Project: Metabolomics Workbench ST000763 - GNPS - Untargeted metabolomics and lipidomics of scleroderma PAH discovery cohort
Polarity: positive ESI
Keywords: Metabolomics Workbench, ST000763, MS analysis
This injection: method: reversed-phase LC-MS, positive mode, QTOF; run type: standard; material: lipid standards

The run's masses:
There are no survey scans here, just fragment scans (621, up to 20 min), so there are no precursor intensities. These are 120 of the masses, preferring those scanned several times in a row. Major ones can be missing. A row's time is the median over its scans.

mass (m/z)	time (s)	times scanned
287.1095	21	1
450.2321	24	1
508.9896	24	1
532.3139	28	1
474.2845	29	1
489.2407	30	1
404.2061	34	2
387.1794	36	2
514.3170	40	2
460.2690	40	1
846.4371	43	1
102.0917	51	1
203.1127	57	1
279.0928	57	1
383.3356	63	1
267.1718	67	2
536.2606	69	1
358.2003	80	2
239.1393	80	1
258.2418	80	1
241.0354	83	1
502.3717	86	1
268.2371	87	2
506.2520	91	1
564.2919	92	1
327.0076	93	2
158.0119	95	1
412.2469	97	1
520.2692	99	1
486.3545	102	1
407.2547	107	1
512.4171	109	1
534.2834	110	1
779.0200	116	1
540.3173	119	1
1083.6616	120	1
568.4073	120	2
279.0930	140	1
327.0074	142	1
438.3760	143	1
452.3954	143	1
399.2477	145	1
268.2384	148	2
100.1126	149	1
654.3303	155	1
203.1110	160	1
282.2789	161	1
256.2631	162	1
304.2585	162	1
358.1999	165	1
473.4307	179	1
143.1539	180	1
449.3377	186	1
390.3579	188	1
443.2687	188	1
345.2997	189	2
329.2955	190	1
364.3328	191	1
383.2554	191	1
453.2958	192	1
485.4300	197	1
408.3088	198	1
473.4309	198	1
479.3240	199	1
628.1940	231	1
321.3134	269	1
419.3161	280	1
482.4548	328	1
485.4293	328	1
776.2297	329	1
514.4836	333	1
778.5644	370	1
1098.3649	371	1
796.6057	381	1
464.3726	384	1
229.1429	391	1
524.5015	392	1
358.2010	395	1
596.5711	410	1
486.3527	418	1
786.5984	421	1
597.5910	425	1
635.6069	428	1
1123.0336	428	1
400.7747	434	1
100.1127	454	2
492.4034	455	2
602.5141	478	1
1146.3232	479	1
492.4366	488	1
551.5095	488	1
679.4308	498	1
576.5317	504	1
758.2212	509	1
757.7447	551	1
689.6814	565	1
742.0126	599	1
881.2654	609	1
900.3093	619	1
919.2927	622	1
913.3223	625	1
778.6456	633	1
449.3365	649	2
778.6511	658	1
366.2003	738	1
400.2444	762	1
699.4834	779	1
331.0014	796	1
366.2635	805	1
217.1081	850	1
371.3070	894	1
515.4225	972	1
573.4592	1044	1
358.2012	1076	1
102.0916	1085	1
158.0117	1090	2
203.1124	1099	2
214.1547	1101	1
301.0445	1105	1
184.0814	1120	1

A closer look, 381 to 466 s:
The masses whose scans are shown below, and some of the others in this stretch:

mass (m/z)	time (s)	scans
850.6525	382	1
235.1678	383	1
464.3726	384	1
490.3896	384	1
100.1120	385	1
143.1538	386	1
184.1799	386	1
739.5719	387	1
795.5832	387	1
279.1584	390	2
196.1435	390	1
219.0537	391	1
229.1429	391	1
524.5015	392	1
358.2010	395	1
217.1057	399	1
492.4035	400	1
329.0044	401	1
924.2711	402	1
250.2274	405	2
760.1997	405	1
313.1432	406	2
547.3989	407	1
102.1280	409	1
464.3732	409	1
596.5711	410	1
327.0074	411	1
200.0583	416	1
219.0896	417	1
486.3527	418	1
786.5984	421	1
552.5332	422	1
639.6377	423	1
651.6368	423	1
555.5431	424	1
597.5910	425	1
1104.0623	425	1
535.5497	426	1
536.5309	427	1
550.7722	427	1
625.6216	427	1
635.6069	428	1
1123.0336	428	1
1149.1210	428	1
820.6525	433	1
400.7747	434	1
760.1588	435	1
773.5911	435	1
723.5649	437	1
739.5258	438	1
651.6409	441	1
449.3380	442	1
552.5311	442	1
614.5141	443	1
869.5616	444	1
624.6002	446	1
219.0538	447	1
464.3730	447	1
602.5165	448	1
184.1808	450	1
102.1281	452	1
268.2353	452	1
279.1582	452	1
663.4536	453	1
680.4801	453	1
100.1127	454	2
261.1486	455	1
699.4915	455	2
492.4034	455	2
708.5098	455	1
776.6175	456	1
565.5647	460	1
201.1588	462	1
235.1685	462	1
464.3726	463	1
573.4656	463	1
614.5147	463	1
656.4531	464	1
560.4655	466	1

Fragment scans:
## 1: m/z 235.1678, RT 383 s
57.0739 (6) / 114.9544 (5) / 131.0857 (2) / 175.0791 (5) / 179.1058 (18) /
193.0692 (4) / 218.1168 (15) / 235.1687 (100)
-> Ion formula probably C15H23O2+. A better scan would help confirm this.

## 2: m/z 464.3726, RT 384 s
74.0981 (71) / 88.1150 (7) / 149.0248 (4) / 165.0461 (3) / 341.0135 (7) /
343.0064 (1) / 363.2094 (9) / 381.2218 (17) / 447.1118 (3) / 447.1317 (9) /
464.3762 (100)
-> Ion formula probably C28H50NO4+. A better scan would help confirm this.

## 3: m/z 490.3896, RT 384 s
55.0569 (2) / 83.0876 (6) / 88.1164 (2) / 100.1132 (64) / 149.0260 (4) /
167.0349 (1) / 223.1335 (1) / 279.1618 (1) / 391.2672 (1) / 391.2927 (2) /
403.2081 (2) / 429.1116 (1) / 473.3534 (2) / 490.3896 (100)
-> C30H52NO4+; most likely C30H51NO4 as [M+H]+. No structure assigned.
Peaks:
- 100.1132 = C6H14N+
- 490.3896 = C30H52NO4+ precursor

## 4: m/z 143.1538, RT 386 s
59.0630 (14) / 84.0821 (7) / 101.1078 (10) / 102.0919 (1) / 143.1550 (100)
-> C8H19N2+; most likely C8H18N2 as [M+H]+. No structure assigned. Likely class: Organonitrogen compounds.
Ranked candidates for C8H18N2 [M+H]+:
- N,N'-di(propan-2-yl)ethene-1,2-diamine, CC(C)NC=CNC(C)C, p=6%
- N,N'-di(propan-2-yl)ethanimidamide, CC(=NC(C)C)NC(C)C, p=6%
- other, p=88%
Peaks:
- 84.0821 = C5H10N+ (C3H9N lost)
- 101.1078 = C5H13N2+ (C3H6 lost)
- 143.1550 = C8H19N2+ precursor

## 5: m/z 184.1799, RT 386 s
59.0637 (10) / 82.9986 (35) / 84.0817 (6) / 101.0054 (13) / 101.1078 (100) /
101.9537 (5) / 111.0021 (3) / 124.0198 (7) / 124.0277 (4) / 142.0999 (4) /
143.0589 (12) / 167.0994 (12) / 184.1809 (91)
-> Ion formula probably C10H22N3+. This ion alone may not settle the call.
Peaks:
- 84.0817 = C5H10N+ (C5H12N2 lost)
- 101.1078 = C5H13N2+ (C5H9N lost)
- 184.1809 = C10H22N3+ precursor

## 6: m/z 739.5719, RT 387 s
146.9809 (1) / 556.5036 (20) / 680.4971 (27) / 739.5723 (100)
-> C40H81N2NaO6P+; most likely C40H81N2O6P as [M+Na]+. No structure assigned. Likely class: Sphingolipids.
Peaks:
- 680.4971 = C37H72NNaO6P+ (C3H9N lost)
- 739.5723 = C40H81N2NaO6P+ precursor

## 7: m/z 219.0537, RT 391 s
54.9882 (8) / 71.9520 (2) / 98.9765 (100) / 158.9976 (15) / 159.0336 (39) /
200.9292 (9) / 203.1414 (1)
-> Reads as metal adduct ion.

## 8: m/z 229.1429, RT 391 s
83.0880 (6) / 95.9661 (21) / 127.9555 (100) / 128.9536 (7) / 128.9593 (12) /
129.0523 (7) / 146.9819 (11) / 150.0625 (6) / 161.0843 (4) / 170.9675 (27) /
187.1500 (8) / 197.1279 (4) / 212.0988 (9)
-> Ion formula probably C12H21O4+. The call may need more than this one scan. Much of the strong signal is not assigned to this ion.

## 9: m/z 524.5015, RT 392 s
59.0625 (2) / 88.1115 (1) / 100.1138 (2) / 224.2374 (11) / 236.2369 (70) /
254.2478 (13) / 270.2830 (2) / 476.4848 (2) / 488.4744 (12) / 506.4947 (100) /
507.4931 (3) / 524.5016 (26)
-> A weak lead: Cer 33:1;O2, C33H65NO3, [M+H]+. A better scan would help confirm this.
Peaks:
- 224.2374 = C15H30N+
- 236.2369 = C16H30N+
- 254.2478 = C16H32NO+
- 506.4947 = C33H64NO2+ (H2O lost)
- 524.5016 = C33H66NO3+ precursor

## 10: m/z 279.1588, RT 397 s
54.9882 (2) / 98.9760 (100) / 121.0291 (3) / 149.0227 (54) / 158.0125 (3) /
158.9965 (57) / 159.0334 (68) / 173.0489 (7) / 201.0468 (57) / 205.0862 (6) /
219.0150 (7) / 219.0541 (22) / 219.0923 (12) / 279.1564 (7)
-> Likely calcium adduct ion: CaC10H27N2O4+.

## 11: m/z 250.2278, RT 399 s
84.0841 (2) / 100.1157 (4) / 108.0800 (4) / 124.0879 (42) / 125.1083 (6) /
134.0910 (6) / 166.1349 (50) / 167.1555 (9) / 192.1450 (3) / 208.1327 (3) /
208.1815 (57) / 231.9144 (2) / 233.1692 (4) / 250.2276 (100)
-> C15H28N3+; most likely C15H27N3 as [M+H]+. No structure assigned.
Peaks:
- 108.0800 = C7H10N+ (C8H18N2 lost)
- 124.0879 = C6H10N3+ (C9H18 lost)
- 125.1083 = C7H13N2+ (C8H15N lost)
- 166.1349 = C9H16N3+ (C6H12 lost)
- 167.1555 = C10H19N2+ (C5H9N lost)
- 208.1815 = C12H22N3+ (C3H6 lost)
- 250.2276 = C15H28N3+ precursor

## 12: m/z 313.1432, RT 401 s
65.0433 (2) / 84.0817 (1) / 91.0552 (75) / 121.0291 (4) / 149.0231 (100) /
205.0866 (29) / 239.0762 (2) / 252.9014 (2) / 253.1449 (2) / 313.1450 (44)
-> Likely Benzyl butyl phthalate, CCCCOC(=O)c1ccccc1C(=O)OCc1ccccc1 or a close isomer (C19H20O4, [M+H]+). Likely class: Benzene and substituted derivatives.
Ranked candidates for C19H20O4 [M+H]+:
- Benzyl butyl phthalate, CCCCOC(=O)c1ccccc1C(=O)OCc1ccccc1, p=45%
- other, p=55%
Peaks:
- 91.0552 = C7H7+
- 121.0291 = C7H5O2+ (C12H16O2 lost)
- 149.0231 = C8H5O3+ (C11H16O lost)
- 205.0866 = C12H13O3+ (C7H8O lost)
- 313.1450 = C19H21O4+ precursor

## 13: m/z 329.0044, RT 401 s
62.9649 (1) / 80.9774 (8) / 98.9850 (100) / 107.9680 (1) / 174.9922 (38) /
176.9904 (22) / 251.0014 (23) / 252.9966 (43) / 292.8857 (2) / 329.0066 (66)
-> Ion formula probably C9H19Cl3O4P+. The selected precursor is its M+2 isotope peak.

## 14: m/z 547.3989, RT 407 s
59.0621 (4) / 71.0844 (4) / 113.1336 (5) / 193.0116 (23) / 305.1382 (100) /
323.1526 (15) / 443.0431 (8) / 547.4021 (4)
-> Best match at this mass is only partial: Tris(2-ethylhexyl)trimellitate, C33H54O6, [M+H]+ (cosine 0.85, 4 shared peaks).

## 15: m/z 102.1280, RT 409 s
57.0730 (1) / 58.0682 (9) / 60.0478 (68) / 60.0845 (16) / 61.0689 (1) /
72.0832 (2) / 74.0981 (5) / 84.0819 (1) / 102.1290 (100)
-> Ion formula probably C6H16N+.

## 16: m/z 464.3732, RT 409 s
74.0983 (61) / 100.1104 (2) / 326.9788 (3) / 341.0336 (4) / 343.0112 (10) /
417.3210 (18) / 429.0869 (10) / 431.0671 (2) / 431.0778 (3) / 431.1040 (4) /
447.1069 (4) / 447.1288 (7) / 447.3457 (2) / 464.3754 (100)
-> Ion formula probably C28H50NO4+. A better scan would help confirm this.

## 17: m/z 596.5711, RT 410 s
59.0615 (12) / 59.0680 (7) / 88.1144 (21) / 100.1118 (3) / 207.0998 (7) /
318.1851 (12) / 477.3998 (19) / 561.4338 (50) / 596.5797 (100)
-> Low-mass fragments fit 100.1118 C6H14N+, 59.0615 C2H7N2+.

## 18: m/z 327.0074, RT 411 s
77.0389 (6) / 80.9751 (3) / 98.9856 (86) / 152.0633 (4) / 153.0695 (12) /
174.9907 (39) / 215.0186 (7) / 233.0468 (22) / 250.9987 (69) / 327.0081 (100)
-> Ion formula probably C9H19Cl3O4P+. The call may need more than this one scan.

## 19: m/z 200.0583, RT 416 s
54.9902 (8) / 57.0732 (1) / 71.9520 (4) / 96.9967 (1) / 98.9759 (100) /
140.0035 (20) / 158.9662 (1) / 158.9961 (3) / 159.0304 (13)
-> Likely calcium adduct ion: CaC7H14NO3+.

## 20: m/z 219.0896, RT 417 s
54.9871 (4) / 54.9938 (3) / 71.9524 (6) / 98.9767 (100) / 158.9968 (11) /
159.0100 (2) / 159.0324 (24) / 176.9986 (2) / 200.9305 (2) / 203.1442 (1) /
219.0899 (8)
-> Reads as metal adduct ion.

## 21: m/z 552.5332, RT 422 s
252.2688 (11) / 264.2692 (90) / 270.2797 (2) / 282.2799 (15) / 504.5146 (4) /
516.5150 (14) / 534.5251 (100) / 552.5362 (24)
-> [M+H]+ of Cer 18:1;O2/17:0, C35H69NO3 (rule-based lipid annotation). Double-bond positions are not determined.
Peaks:
- 252.2688 = C17H34N+
- 264.2692 = C18H34N+
- 282.2799 = C18H36NO+
- 516.5150 = C35H66NO+ (2 H2O lost)
- 534.5251 = C35H68NO2+ (H2O lost)
- 552.5362 = C35H70NO3+ precursor

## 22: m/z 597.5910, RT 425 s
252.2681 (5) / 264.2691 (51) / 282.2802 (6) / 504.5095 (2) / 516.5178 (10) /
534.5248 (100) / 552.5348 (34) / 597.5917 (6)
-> Probably Cer 37:1;O2, C37H73NO3, as [M+NH4]+.
Peaks:
- 252.2681 = C17H34N+
- 264.2691 = C18H34N+
- 282.2802 = C18H36NO+
- 516.5178 = C35H66NO+
- 534.5248 = C35H68NO2+
- 552.5348 = C35H70NO3+ (C2H7N lost)
- 597.5917 = C37H77N2O3+ precursor

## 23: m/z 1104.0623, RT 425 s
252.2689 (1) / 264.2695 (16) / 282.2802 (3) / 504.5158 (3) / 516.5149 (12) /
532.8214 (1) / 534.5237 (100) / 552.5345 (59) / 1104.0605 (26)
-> Comes out with scan 21, and the two masses fit one molecule, C35H69NO3, as [M+H]+ there and [2M+H]+ here. The ion is then C70H139N2O6+.

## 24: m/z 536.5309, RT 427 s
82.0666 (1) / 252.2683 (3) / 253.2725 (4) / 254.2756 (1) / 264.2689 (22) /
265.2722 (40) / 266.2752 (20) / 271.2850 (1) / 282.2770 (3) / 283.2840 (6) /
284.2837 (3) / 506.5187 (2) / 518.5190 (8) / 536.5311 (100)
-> Composition C35H68NO2+; not identified further. The selected precursor is its M+2 isotope peak.

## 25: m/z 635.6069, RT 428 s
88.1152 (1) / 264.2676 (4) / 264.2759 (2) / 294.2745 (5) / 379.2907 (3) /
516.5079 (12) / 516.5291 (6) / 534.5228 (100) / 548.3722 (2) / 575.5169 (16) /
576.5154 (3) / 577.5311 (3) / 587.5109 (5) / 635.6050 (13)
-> Reads as inorganic or metal-containing ion.

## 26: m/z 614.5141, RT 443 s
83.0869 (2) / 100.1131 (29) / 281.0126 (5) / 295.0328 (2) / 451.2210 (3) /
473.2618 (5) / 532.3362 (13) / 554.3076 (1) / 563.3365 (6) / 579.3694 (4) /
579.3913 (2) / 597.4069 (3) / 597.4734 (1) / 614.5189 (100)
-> Low-mass fragments fit 100.1131 C6H14N+, 83.0869 C6H11+.

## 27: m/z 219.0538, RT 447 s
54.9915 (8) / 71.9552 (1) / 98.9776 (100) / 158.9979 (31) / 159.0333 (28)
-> Reads as metal adduct ion.

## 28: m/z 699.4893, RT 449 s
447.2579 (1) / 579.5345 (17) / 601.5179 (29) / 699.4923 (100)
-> Ion formula probably C37H73NaO8P+.
Peaks:
- 579.5345 = C35H72NaO4+ (C2HO4P lost)
- 601.5179 = C37H70NaO4+ (H3PO4 lost)
- 699.4923 = C37H73NaO8P+ precursor

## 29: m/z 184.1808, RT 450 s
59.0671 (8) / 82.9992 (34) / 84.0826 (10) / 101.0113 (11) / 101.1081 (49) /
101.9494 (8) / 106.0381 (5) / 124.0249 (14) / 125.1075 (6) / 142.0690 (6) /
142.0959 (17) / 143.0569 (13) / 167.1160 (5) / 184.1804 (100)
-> Ion formula probably C10H22N3+. This ion alone may not settle the call.

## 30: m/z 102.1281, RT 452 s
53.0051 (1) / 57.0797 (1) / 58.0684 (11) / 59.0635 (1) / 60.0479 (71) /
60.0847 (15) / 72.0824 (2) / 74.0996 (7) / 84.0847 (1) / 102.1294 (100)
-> Ion formula probably C6H16N+.

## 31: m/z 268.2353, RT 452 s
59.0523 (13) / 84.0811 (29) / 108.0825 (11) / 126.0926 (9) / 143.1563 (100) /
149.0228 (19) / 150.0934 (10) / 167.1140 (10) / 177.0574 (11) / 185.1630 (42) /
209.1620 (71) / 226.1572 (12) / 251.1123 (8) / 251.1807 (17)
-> Losses from the precursor: C3H9N to 209.1620.

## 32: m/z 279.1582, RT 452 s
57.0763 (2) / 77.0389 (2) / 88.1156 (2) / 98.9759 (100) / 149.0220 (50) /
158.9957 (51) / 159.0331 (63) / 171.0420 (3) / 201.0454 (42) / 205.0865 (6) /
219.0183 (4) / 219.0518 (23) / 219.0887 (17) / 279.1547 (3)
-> Likely calcium adduct ion: CaC10H27N2O4+.

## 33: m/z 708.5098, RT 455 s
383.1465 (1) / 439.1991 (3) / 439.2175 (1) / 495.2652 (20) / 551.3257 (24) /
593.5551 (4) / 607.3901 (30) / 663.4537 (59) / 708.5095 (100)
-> Ranked ion formulas (unconfirmed): C42H72NNaO4P+, score 0.10. Losses from the precursor: C2H7N to 663.4537.

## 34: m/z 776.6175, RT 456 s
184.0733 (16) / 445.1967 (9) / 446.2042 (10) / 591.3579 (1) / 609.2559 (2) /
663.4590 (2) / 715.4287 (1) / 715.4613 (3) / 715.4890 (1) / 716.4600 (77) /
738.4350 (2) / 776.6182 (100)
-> Composition C43H87NO8P+; not identified further. A better scan would help confirm this.

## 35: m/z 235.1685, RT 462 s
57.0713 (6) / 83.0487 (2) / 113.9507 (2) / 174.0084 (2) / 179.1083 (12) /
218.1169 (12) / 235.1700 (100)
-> Tentatively 3,5-Ditert-butyl-4-hydroxybenzaldehyde, CC(C)(C)c1cc(C=O)cc(C(C)(C)C)c1O (C15H22O2, [M+H]+).

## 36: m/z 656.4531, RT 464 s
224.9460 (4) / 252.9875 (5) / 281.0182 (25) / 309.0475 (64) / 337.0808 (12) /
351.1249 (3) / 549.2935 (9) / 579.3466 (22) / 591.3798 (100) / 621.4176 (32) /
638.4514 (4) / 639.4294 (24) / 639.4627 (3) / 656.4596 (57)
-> Losses from the precursor: NH3 to 639.4294, H2O + NH3 to 621.4176.

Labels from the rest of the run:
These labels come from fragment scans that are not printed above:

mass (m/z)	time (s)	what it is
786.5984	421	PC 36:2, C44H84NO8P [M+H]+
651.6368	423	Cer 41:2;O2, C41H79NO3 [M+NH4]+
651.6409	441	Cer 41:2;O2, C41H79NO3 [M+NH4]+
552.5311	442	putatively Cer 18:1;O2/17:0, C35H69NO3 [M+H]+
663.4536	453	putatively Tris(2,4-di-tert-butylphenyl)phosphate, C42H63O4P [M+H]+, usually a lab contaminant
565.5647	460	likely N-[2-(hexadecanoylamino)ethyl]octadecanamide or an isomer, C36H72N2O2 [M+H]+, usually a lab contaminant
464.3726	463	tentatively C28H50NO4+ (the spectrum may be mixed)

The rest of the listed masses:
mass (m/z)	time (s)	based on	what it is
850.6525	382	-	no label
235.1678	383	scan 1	tentatively C15H23O2+
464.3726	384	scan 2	tentatively C28H50NO4+
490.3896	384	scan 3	probably C30H51NO4 [M+H]+
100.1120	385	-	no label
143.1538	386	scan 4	probably C8H18N2 [M+H]+
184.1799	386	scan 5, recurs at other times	tentatively C10H22N3+ (perhaps background, or a peak's tail)
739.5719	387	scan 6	probably C40H81N2O6P [M+Na]+
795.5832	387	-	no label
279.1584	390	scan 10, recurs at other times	probably a calcium adduct ion (perhaps background, or a peak's tail)
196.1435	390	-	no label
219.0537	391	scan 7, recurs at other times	probably a metal adduct ion (perhaps background, or a peak's tail)
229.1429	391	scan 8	tentatively C12H21O4+ (the spectrum may be mixed)
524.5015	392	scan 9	tentatively Cer 33:1;O2, C33H65NO3 [M+H]+
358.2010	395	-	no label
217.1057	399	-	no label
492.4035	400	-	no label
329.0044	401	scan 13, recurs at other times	perhaps an isotope peak of C9H19Cl3O4P+ (perhaps background, or a peak's tail)
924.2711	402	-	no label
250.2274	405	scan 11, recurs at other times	probably C15H27N3 [M+H]+ (perhaps background, or a peak's tail)
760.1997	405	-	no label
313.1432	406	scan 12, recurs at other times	likely Benzyl butyl phthalate or an isomer, C19H20O4 [M+H]+, usually a lab contaminant (perhaps background, or a peak's tail)
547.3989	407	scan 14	no label
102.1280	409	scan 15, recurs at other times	tentatively C6H16N+ (perhaps background, or a peak's tail)
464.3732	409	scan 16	tentatively C28H50NO4+
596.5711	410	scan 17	no label
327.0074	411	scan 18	tentatively C9H19Cl3O4P+
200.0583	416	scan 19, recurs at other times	probably a calcium adduct ion (perhaps background, or a peak's tail)
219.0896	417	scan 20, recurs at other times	probably a metal adduct ion (perhaps background, or a peak's tail)
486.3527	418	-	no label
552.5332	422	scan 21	Cer 18:1;O2/17:0, C35H69NO3 [M+H]+
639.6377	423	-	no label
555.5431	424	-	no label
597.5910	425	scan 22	likely Cer 37:1;O2, C37H73NO3 [M+NH4]+
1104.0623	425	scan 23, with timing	probably [2M+H]+ of the molecule that gives 552.5332 (Cer 18:1;O2/17:0)
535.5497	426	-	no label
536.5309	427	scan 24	perhaps an isotope peak of C35H68NO2+
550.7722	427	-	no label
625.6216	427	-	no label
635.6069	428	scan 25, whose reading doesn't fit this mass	no label
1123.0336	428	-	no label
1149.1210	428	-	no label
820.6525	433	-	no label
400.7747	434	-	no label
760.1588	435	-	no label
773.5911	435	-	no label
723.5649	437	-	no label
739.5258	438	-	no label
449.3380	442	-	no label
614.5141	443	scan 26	no label
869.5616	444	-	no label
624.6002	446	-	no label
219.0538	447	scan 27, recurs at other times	probably a metal adduct ion (perhaps background, or a peak's tail)
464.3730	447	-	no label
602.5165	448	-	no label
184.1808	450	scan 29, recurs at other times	tentatively C10H22N3+ (perhaps background, or a peak's tail)
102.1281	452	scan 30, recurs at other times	tentatively C6H16N+ (perhaps background, or a peak's tail)
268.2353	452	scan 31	no label
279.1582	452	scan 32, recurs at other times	probably a calcium adduct ion (perhaps background, or a peak's tail)
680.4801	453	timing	probably [M+NH4]+ of the molecule that gives 663.4536 (putatively Tris(2,4-di-tert-butylphenyl)phosphate), usually a lab contaminant
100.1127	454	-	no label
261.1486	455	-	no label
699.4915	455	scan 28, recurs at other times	tentatively C37H73NaO8P+ (perhaps background, or a peak's tail)
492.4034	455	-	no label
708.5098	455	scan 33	no label
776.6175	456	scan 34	probably C43H87NO8P+
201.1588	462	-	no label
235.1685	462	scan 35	tentatively 3,5-Ditert-butyl-4-hydroxybenzaldehyde, C15H22O2 [M+H]+, usually a lab contaminant
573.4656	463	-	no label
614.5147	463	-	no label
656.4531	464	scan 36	no label
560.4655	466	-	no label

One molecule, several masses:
- At 422 s, 2 masses probably come from one molecule, Cer 18:1;O2/17:0 (C35H69NO3): 552.5332 [M+H]+ and 1104.0623 [2M+H]+.
- At 453 s, 2 masses probably come from one molecule, putatively Tris(2,4-di-tert-butylphenyl)phosphate (C42H63O4P), usually a lab contaminant: 663.4536 [M+H]+ and 680.4801 [M+NH4]+.